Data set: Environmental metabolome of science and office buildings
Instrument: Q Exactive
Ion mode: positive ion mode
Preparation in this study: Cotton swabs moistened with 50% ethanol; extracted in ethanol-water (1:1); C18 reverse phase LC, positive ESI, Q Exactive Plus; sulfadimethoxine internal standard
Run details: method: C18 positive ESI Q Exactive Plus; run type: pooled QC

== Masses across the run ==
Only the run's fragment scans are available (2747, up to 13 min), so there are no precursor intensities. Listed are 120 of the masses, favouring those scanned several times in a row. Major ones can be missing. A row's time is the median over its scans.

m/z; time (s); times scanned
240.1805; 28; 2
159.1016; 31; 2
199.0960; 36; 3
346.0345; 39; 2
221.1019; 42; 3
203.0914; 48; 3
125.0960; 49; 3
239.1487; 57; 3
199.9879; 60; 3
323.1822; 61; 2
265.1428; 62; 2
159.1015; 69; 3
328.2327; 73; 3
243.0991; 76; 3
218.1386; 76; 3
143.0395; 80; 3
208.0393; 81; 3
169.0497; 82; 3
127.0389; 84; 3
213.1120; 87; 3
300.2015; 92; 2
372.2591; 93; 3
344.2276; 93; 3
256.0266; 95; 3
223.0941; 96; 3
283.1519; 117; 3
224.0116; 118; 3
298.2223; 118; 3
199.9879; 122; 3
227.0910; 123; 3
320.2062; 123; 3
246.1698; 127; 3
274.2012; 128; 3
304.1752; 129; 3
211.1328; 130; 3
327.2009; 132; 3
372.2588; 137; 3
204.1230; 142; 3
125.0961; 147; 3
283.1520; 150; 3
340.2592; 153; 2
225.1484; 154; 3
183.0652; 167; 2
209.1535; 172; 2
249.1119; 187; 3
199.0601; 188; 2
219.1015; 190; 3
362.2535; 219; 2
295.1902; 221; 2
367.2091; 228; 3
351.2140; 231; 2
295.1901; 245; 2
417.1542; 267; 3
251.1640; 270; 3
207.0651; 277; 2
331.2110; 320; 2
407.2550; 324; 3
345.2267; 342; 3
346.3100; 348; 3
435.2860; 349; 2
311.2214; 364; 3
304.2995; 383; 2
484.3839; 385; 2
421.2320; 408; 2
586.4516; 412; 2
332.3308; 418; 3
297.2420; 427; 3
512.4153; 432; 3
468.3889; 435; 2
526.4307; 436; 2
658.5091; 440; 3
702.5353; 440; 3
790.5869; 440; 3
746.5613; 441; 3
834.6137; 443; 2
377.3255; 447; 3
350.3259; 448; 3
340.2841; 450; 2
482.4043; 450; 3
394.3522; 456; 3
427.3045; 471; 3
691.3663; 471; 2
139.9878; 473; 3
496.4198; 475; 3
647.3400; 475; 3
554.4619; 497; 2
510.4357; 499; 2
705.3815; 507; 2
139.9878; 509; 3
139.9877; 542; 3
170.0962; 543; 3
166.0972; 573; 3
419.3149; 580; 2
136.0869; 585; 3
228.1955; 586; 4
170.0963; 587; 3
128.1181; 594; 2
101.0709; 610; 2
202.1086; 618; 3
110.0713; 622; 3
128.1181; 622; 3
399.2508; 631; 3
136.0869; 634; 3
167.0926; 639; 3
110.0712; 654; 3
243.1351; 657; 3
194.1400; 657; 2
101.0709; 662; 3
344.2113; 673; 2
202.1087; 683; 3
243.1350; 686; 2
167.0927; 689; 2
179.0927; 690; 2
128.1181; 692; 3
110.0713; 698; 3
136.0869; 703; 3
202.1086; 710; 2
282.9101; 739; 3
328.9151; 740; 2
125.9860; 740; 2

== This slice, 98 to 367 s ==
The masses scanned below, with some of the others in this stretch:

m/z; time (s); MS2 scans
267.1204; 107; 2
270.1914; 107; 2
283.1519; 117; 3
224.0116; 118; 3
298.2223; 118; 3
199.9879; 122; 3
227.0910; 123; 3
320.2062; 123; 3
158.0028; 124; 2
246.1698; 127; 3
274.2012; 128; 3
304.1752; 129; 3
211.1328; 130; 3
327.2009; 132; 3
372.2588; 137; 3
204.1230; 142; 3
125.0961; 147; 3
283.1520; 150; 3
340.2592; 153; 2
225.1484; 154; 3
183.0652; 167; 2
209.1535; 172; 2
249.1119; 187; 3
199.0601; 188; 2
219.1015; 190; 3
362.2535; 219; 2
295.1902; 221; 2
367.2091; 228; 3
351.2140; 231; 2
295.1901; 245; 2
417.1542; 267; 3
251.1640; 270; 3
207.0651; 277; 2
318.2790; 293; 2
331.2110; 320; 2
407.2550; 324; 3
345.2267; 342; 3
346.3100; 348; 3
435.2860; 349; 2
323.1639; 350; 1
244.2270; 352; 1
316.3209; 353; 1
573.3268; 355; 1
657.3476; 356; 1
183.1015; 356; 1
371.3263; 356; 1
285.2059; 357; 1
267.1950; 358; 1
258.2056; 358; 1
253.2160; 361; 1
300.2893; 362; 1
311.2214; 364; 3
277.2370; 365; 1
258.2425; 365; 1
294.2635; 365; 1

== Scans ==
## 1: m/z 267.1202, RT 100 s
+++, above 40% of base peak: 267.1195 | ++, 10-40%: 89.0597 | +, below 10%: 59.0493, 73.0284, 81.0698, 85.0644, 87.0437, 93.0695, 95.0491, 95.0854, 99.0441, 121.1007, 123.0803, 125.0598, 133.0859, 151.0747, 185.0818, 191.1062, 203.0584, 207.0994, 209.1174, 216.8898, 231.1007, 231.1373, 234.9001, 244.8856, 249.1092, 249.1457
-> Likely formula C12H20O5 ([M+Na]+, ion C12H20NaO5+). A better scan would help confirm this.
Annotated peaks:
  267.1195 C12H20NaO5+ (precursor)
  249.1092 C12H18NaO4+
  209.1174 C12H17O3+
  207.0994 C10H16NaO3+
  191.1062 C12H15O2+
  151.0747 C9H11O2+
  133.0859 C6H13O3+
  125.0598 C7H9O2+
  123.0803 C8H11O+
  121.1007 C9H13+
  99.0441 C5H7O2+
  95.0854 C7H11+
  95.0491 C6H7O+
  93.0695 C7H9+
  89.0597 C4H9O2+
  87.0437 C4H7O2+
  85.0644 C5H9O+
  81.0698 C6H9+
  73.0284 C3H5O2+
  59.0493 C3H7O+

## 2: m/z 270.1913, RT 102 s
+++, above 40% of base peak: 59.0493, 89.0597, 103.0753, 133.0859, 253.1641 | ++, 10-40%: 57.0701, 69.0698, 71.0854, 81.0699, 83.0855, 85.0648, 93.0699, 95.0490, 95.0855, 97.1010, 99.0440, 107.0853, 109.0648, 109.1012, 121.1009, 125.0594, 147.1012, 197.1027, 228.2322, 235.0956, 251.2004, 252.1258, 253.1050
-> [M+NH4]+ of C11H24O6, probably 2,5,8,11,14-Pentaoxahexadecan-16-ol, COCCOCCOCCOCCOCCO.
Structure candidates for C11H24O6 [M+NH4]+, most likely first:
  2,5,8,11,14-Pentaoxahexadecan-16-ol, COCCOCCOCCOCCOCCO 85%
  none of these 15%
Annotated peaks:
  253.1641 C11H25O6+
  197.1027 C7H17O6+
  147.1012 C7H15O3+ (piece *CCOCCOCCOC)
  133.0859 C6H13O3+
  125.0594 C7H9O2+
  121.1009 C9H13+
  109.1012 C8H13+
  109.0648 C7H9O+
  107.0853 C8H11+
  103.0753 C5H11O2+ (piece *CCOCCOC)
  99.0440 C5H7O2+
  97.1010 C7H13+
  95.0855 C7H11+
  95.0490 C6H7O+
  93.0699 C7H9+
  89.0597 C4H9O2+
  85.0648 C5H9O+
  83.0855 C6H11+
  81.0699 C6H9+
  71.0854 C5H11+
  69.0698 C5H9+
  59.0493 C3H7O+
  57.0701 C4H9+

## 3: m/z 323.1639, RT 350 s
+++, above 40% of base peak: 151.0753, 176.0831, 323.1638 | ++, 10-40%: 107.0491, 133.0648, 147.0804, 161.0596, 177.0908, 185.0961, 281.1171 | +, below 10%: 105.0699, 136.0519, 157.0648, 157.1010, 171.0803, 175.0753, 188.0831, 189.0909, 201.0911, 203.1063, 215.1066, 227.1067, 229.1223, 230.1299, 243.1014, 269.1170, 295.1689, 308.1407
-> Tentative composition C21H23O3+. Another ion of the same compound would help confirm this.
Annotated peaks:
  323.1638 C21H23O3+ (precursor)
  295.1689 C20H23O2+
  281.1171 C18H17O3+
  269.1170 C17H17O3+
  243.1014 C15H15O3+
  230.1299 C15H18O2+•
  229.1223 C15H17O2+
  227.1067 C15H15O2+
  215.1066 C14H15O2+
  203.1063 C13H15O2+
  201.0911 C13H13O2+
  189.0909 C12H13O2+
  185.0961 C13H13O+
  177.0908 C11H13O2+
  176.0831 C11H12O2+•
  175.0753 C11H11O2+
  171.0803 C12H11O+
  161.0596 C10H9O2+
  157.1010 C12H13+
  157.0648 C11H9O+
  151.0753 C9H11O2+
  147.0804 C10H11O+
  133.0648 C9H9O+
  107.0491 C7H7O+
  105.0699 C8H9+

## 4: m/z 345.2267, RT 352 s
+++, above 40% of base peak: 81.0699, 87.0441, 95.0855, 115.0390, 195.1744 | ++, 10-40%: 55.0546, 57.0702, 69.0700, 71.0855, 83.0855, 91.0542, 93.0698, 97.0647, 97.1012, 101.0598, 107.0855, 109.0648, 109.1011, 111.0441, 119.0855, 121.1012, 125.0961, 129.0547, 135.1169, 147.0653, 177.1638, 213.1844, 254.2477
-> Likely formula C18H32O6 ([M+H]+, ion C18H33O6+).
Annotated peaks:
  213.1844 C13H25O2+
  195.1744 C13H23O+
  177.1638 C13H21+
  147.0653 C6H11O4+
  135.1169 C10H15+
  129.0547 C6H9O3+
  125.0961 C8H13O+
  121.1012 C9H13+
  119.0855 C9H11+
  115.0390 C5H7O3+
  111.0441 C6H7O2+
  109.1011 C8H13+
  109.0648 C7H9O+
  107.0855 C8H11+
  101.0598 C5H9O2+
  97.1012 C7H13+
  97.0647 C6H9O+
  95.0855 C7H11+
  93.0698 C7H9+
  91.0542 C7H7+
  87.0441 C4H7O2+
  83.0855 C6H11+
  81.0699 C6H9+
  71.0855 C5H11+
  69.0700 C5H9+
  57.0702 C4H9+
  55.0546 C4H7+

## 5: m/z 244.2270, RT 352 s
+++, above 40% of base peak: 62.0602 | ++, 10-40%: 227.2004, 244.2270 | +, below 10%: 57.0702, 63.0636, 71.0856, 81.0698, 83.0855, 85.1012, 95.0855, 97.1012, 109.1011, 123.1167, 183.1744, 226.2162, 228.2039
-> Putatively N-lauroylethanolamine (C14H29NO2, [M+H]+): CCCCCCCCCCCC(=O)NCCO Chain, branch and double-bond positions are not determined.
Annotated peaks:
  244.2270 C14H30NO2+ (precursor)
  227.2004 C14H27O2+
  226.2162 C14H28NO+
  183.1744 C12H23O+
  109.1011 C8H13+
  95.0855 C7H11+
  81.0698 C6H9+
  71.0856 C5H11+
  62.0602 C2H8NO+
  57.0702 C4H9+

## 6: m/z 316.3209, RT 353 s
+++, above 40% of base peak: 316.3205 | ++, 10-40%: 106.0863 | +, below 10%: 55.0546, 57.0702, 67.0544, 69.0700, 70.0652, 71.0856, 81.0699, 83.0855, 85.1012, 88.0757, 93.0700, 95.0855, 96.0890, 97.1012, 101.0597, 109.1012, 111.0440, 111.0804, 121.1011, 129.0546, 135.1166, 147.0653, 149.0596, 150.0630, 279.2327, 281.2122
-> The ion is C19H42NO2+.
Annotated peaks:
  316.3205 C19H42NO2+ (precursor)
  135.1166 C10H15+
  121.1011 C9H13+
  111.0804 C7H11O+
  109.1012 C8H13+
  101.0597 C5H9O2+
  97.1012 C7H13+
  95.0855 C7H11+
  93.0700 C7H9+
  85.1012 C6H13+
  83.0855 C6H11+
  81.0699 C6H9+
  71.0856 C5H11+
  69.0700 C5H9+
  67.0544 C5H7+
  57.0702 C4H9+
  55.0546 C4H7+

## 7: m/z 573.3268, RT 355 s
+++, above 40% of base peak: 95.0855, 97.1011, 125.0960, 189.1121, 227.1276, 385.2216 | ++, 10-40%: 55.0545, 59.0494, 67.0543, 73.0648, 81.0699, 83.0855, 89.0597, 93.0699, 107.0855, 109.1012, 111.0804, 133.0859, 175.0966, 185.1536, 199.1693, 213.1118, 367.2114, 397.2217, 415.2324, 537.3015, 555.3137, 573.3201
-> Tentative composition C29H49O11+. Another ion of the same compound would help confirm this.
Annotated peaks:
  573.3201 C29H49O11+ (precursor)
  415.2324 C21H35O8+
  397.2217 C21H33O7+
  385.2216 C20H33O7+
  367.2114 C20H31O6+
  227.1276 C12H19O4+
  213.1118 C11H17O4+
  199.1693 C12H23O2+
  189.1121 C9H17O4+
  185.1536 C11H21O2+
  175.0966 C8H15O4+
  133.0859 C6H13O3+
  125.0960 C8H13O+
  111.0804 C7H11O+
  109.1012 C8H13+
  107.0855 C8H11+
  97.1011 C7H13+
  95.0855 C7H11+
  93.0699 C7H9+
  89.0597 C4H9O2+
  83.0855 C6H11+
  81.0699 C6H9+
  73.0648 C4H9O+
  67.0543 C5H7+
  59.0494 C3H7O+
  55.0545 C4H7+

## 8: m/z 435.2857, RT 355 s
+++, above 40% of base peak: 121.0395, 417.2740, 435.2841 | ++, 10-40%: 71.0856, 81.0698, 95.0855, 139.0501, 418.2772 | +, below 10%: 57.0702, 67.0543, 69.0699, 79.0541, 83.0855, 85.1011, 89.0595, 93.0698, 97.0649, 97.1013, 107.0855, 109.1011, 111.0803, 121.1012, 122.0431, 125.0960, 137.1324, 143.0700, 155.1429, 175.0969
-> Formula only (level 4): ion C24H39N2O5+; adduct uncertain.
Annotated peaks:
  435.2841 C24H39N2O5+ (precursor)
  417.2740 C24H37N2O4+
  155.1429 C10H19O+
  139.0501 C6H7N2O2+
  121.0395 C6H5N2O+
  107.0855 C8H11+
  95.0855 C7H11+
  85.1011 C6H13+
  81.0698 C6H9+
  71.0856 C5H11+
  57.0702 C4H9+

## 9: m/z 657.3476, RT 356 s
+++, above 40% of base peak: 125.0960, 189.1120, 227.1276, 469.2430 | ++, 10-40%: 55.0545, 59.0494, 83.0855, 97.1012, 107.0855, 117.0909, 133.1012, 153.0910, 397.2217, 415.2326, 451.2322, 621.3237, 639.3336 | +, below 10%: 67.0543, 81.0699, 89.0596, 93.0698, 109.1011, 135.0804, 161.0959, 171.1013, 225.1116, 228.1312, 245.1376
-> The ion is C33H53O13+. Likely class: Carboxylic acids and derivatives.
Annotated peaks:
  469.2430 C24H37O9+
  451.2322 C24H35O8+
  415.2326 C21H35O8+
  397.2217 C21H33O7+
  245.1376 C12H21O5+
  227.1276 C12H19O4+
  225.1116 C12H17O4+
  189.1120 C9H17O4+
  171.1013 C9H15O3+
  161.0959 C11H13O+
  153.0910 C9H13O2+
  135.0804 C9H11O+
  133.1012 C10H13+
  125.0960 C8H13O+
  117.0909 C6H13O2+
  109.1011 C8H13+
  107.0855 C8H11+
  97.1012 C7H13+
  93.0698 C7H9+
  89.0596 C4H9O2+
  83.0855 C6H11+
  81.0699 C6H9+
  67.0543 C5H7+
  59.0494 C3H7O+
  55.0545 C4H7+

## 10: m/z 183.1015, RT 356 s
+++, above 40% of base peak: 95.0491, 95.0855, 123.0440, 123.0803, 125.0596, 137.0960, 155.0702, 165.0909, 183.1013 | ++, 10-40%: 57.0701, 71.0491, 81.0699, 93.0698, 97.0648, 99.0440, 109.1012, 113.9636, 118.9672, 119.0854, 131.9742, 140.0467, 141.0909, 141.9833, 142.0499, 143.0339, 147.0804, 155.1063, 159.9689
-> The ion is C10H15O3+.
Annotated peaks:
  183.1013 C10H15O3+ (precursor)
  165.0909 C10H13O2+
  155.1063 C9H15O2+
  155.0702 C8H11O3+
  147.0804 C10H11O+
  141.0909 C8H13O2+
  140.0467 C7H8O3+•
  137.0960 C9H13O+
  125.0596 C7H9O2+
  123.0803 C8H11O+
  123.0440 C7H7O2+
  119.0854 C9H11+
  109.1012 C8H13+
  99.0440 C5H7O2+
  97.0648 C6H9O+
  95.0855 C7H11+
  95.0491 C6H7O+
  93.0698 C7H9+
  81.0699 C6H9+
  71.0491 C4H7O+
  57.0701 C4H9+

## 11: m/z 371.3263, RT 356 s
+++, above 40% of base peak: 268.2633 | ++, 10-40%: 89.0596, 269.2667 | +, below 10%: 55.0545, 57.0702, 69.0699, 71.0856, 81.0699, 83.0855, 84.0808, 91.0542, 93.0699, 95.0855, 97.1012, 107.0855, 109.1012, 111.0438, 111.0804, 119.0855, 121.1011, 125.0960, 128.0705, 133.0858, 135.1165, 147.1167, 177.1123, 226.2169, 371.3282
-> Level 3: C21H43N2O3 | [M]+ | Myristamidopropyl betaine or isomer | C(CNC(=O)CCCCCCCCCCCCC)C[N+](C)(C)CC(=O)O Branching and double-bond position are not determined by this spectrum.
Annotated peaks:
  371.3282 C21H43N2O3+ (precursor)
  268.2633 C17H34NO+
  109.1012 C8H13+
  95.0855 C7H11+
  83.0855 C6H11+
  81.0699 C6H9+
  71.0856 C5H11+
  69.0699 C5H9+
  57.0702 C4H9+
  55.0545 C4H7+

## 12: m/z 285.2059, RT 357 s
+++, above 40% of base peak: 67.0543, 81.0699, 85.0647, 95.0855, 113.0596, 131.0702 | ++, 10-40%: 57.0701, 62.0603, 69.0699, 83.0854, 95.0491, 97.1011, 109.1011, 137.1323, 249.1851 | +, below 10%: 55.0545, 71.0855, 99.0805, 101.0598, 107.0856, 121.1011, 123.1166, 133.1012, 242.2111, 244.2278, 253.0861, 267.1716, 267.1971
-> The ion is C16H29O4+.
Annotated peaks:
  249.1851 C16H25O2+
  137.1323 C10H17+
  133.1012 C10H13+
  131.0702 C6H11O3+
  123.1166 C9H15+
  121.1011 C9H13+
  113.0596 C6H9O2+
  109.1011 C8H13+
  107.0856 C8H11+
  101.0598 C5H9O2+
  99.0805 C6H11O+
  97.1011 C7H13+
  95.0855 C7H11+
  95.0491 C6H7O+
  85.0647 C5H9O+
  83.0854 C6H11+
  81.0699 C6H9+
  71.0855 C5H11+
  69.0699 C5H9+
  67.0543 C5H7+
  57.0701 C4H9+
  55.0545 C4H7+

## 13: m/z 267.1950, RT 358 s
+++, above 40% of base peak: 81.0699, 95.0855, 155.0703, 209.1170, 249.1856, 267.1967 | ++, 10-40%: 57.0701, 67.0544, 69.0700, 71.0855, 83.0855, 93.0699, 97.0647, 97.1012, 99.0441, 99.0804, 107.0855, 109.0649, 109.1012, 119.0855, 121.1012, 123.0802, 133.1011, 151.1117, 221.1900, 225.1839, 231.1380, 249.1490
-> The ion is C16H27O3+.
Annotated peaks:
  267.1967 C16H27O3+ (precursor)
  249.1856 C16H25O2+
  225.1839 C14H25O2+
  221.1900 C15H25O+
  209.1170 C12H17O3+
  155.0703 C8H11O3+
  151.1117 C10H15O+
  133.1011 C10H13+
  123.0802 C8H11O+
  121.1012 C9H13+
  119.0855 C9H11+
  109.1012 C8H13+
  109.0649 C7H9O+
  107.0855 C8H11+
  99.0804 C6H11O+
  99.0441 C5H7O2+
  97.1012 C7H13+
  97.0647 C6H9O+
  95.0855 C7H11+
  93.0699 C7H9+
  83.0855 C6H11+
  81.0699 C6H9+
  71.0855 C5H11+
  69.0700 C5H9+
  67.0544 C5H7+
  57.0701 C4H9+

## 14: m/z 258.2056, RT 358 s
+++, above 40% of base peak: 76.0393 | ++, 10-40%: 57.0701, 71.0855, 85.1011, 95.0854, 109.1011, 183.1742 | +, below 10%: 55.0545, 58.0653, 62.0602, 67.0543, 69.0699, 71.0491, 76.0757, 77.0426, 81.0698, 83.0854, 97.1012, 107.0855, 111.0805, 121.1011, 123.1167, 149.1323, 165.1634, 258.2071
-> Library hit: N-Lauroylglycine; C14H27NO3; [M+H]+; CCCCCCCCCCCC(=O)NCC(=O)O. Chain isomers are possible.
Annotated peaks:
  258.2071 C14H28NO3+ (precursor)
  183.1742 C12H23O+
  123.1167 C9H15+
  109.1011 C8H13+
  95.0854 C7H11+
  85.1011 C6H13+
  83.0854 C6H11+
  81.0698 C6H9+
  76.0393 C2H6NO2+
  71.0855 C5H11+
  67.0543 C5H7+
  57.0701 C4H9+

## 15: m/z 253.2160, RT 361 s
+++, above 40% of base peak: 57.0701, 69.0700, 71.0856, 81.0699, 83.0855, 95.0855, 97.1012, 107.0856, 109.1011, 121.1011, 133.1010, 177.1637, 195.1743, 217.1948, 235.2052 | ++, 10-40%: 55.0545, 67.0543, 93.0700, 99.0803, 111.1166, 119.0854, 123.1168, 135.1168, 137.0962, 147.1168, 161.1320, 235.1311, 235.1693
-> The ion is C16H29O2+.
Annotated peaks:
  235.2052 C16H27O+
  217.1948 C16H25+
  195.1743 C13H23O+
  177.1637 C13H21+
  137.0962 C9H13O+
  135.1168 C10H15+
  133.1010 C10H13+
  123.1168 C9H15+
  121.1011 C9H13+
  119.0854 C9H11+
  111.1166 C8H15+
  109.1011 C8H13+
  107.0856 C8H11+
  99.0803 C6H11O+
  97.1012 C7H13+
  95.0855 C7H11+
  93.0700 C7H9+
  83.0855 C6H11+
  81.0699 C6H9+
  71.0856 C5H11+
  69.0700 C5H9+
  67.0543 C5H7+
  57.0701 C4H9+
  55.0545 C4H7+

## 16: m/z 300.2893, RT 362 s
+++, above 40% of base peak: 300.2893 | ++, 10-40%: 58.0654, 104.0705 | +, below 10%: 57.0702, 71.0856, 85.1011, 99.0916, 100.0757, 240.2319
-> The ion is C18H38NO2+.
Structure candidates, most likely first:
  laurcetium, CCCCCCCCCCCC[N+](C)(C)CC(=O)OCC as [M]+ 6%
  carboxymethyl-dimethyl-tetradecylazanium, CCCCCCCCCCCCCC[N+](C)(C)CC(=O)O as [M+H]+ 4%
  none of these 90%
Annotated peaks:
  300.2893 C18H38NO2+ (precursor)
  104.0705 C4H10NO2+
  100.0757 C5H10NO+
  85.1011 C6H13+
  71.0856 C5H11+
  58.0654 C3H8N+
  57.0702 C4H9+

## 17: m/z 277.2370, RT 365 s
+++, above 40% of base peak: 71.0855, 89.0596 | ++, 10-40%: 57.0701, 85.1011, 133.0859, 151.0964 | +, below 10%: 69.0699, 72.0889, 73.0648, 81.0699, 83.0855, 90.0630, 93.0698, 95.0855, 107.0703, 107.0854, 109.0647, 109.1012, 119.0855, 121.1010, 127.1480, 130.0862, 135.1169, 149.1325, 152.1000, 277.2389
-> [M+H]+ of C15H32O4; best candidate, uncertain: 2-[2-(2-nonoxyethoxy)ethoxy]ethanol, CCCCCCCCCOCCOCCOCCO.
Structure candidates for C15H32O4 [M+H]+, most likely first:
  2-[2-(2-nonoxyethoxy)ethoxy]ethanol, CCCCCCCCCOCCOCCOCCO 64%
  none of these 36%
Annotated peaks:
  277.2389 C15H33O4+ (precursor)
  151.0964 C6H15O4+
  107.0703 C4H11O3+
  85.1011 C6H13+
  71.0855 C5H11+
  57.0701 C4H9+

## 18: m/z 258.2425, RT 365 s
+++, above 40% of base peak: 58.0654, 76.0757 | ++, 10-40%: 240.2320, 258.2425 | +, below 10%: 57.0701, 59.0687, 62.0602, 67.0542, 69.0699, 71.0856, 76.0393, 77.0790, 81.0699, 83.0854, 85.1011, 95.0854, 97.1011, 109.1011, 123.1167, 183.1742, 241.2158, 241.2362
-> Likely formula C15H31NO2 ([M+H]+, ion C15H32NO2+). Likely class: Fatty Acyls.
Annotated peaks:
  258.2425 C15H32NO2+ (precursor)
  240.2320 C15H30NO+
  95.0854 C7H11+
  76.0757 C3H10NO+
  71.0856 C5H11+
  58.0654 C3H8N+
  57.0701 C4H9+

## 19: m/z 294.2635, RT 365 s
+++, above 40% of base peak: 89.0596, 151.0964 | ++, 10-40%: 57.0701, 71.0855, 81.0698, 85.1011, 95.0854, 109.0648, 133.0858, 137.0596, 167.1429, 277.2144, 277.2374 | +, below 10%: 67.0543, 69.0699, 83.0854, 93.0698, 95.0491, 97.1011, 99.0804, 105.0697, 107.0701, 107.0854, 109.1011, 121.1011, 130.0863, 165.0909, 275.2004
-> Comes out with scan 17, and together they fit one molecule, C15H32O4, as [M+H]+ there and [M+NH4]+ here. So this ion is probably C15H36NO4+.
Structure candidates for C15H32O4 [M+NH4]+, most likely first:
  2-[2-(2-nonoxyethoxy)ethoxy]ethanol, CCCCCCCCCOCCOCCOCCO 44%
  2-[2-[2-(6-methyloctoxy)ethoxy]ethoxy]ethanol, CCC(C)CCCCCOCCOCCOCCO 3%
  none of these 53%
Annotated peaks:
  277.2374 C15H33O4+
  151.0964 C6H15O4+
  121.1011 C9H13+
  109.1011 C8H13+
  109.0648 C7H9O+
  107.0854 C8H11+
  107.0701 C4H11O3+
  99.0804 C6H11O+
  97.1011 C7H13+
  95.0854 C7H11+
  95.0491 C6H7O+
  93.0698 C7H9+
  85.1011 C6H13+
  83.0854 C6H11+
  81.0698 C6H9+
  71.0855 C5H11+
  69.0699 C5H9+
  67.0543 C5H7+
  57.0701 C4H9+

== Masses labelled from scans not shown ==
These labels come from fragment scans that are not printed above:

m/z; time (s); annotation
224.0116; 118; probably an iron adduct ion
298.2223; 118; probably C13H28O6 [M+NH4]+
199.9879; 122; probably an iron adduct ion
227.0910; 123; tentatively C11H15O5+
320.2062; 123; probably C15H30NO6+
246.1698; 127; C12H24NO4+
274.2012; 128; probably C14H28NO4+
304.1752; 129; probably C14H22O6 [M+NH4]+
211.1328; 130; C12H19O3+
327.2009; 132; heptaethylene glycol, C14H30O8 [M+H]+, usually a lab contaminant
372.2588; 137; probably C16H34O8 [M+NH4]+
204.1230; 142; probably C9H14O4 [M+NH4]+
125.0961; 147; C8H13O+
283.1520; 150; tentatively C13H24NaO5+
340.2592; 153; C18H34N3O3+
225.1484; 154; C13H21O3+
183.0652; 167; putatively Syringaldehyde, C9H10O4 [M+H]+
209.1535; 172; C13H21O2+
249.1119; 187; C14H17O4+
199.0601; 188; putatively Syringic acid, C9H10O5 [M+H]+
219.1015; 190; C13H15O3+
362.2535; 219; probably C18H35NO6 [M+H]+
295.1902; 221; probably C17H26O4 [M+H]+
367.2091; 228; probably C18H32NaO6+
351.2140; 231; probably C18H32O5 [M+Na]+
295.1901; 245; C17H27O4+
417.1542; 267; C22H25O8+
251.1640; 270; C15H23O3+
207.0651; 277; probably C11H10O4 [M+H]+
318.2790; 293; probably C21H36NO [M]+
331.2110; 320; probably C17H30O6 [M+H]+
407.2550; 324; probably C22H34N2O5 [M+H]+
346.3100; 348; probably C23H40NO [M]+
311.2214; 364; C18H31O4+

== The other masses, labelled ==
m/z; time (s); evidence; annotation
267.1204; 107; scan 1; probably C12H20O5 [M+Na]+
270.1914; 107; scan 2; likely 2,5,8,11,14-Pentaoxahexadecan-16-ol, C11H24O6 [M+NH4]+, usually a lab contaminant
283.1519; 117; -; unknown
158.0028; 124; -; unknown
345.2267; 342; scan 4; probably C18H32O6 [M+H]+
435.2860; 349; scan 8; C24H39N2O5+
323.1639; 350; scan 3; tentatively C21H23O3+
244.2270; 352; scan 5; putatively N-lauroylethanolamine or an isomer, C14H29NO2 [M+H]+
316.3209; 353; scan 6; C19H42NO2+
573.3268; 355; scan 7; tentatively C29H49O11+
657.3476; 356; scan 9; C33H53O13+
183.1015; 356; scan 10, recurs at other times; C10H15O3+ (perhaps background, or a peak's tail)
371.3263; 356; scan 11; tentatively Myristamidopropyl betaine or an isomer, C21H43N2O3 [M]+, usually a lab contaminant
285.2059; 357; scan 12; C16H29O4+
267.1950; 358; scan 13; C16H27O3+
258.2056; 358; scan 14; putatively N-Lauroylglycine or an isomer, C14H27NO3 [M+H]+
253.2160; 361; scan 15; C16H29O2+
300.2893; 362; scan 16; C18H38NO2+
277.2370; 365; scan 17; tentatively 2-[2-(2-nonoxyethoxy)ethoxy]ethanol, C15H32O4 [M+H]+, usually a lab contaminant
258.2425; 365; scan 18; probably C15H31NO2 [M+H]+
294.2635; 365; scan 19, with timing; probably [M+NH4]+ of the molecule that gives 277.2370 (tentatively 2-[2-(2-nonoxyethoxy)ethoxy]ethanol), usually a lab contaminant

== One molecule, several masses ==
- At 365 s, 2 masses probably come from one molecule, tentatively 2-[2-(2-nonoxyethoxy)ethoxy]ethanol (C15H32O4), usually a lab contaminant: 277.2370 [M+H]+ and 294.2635 [M+NH4]+.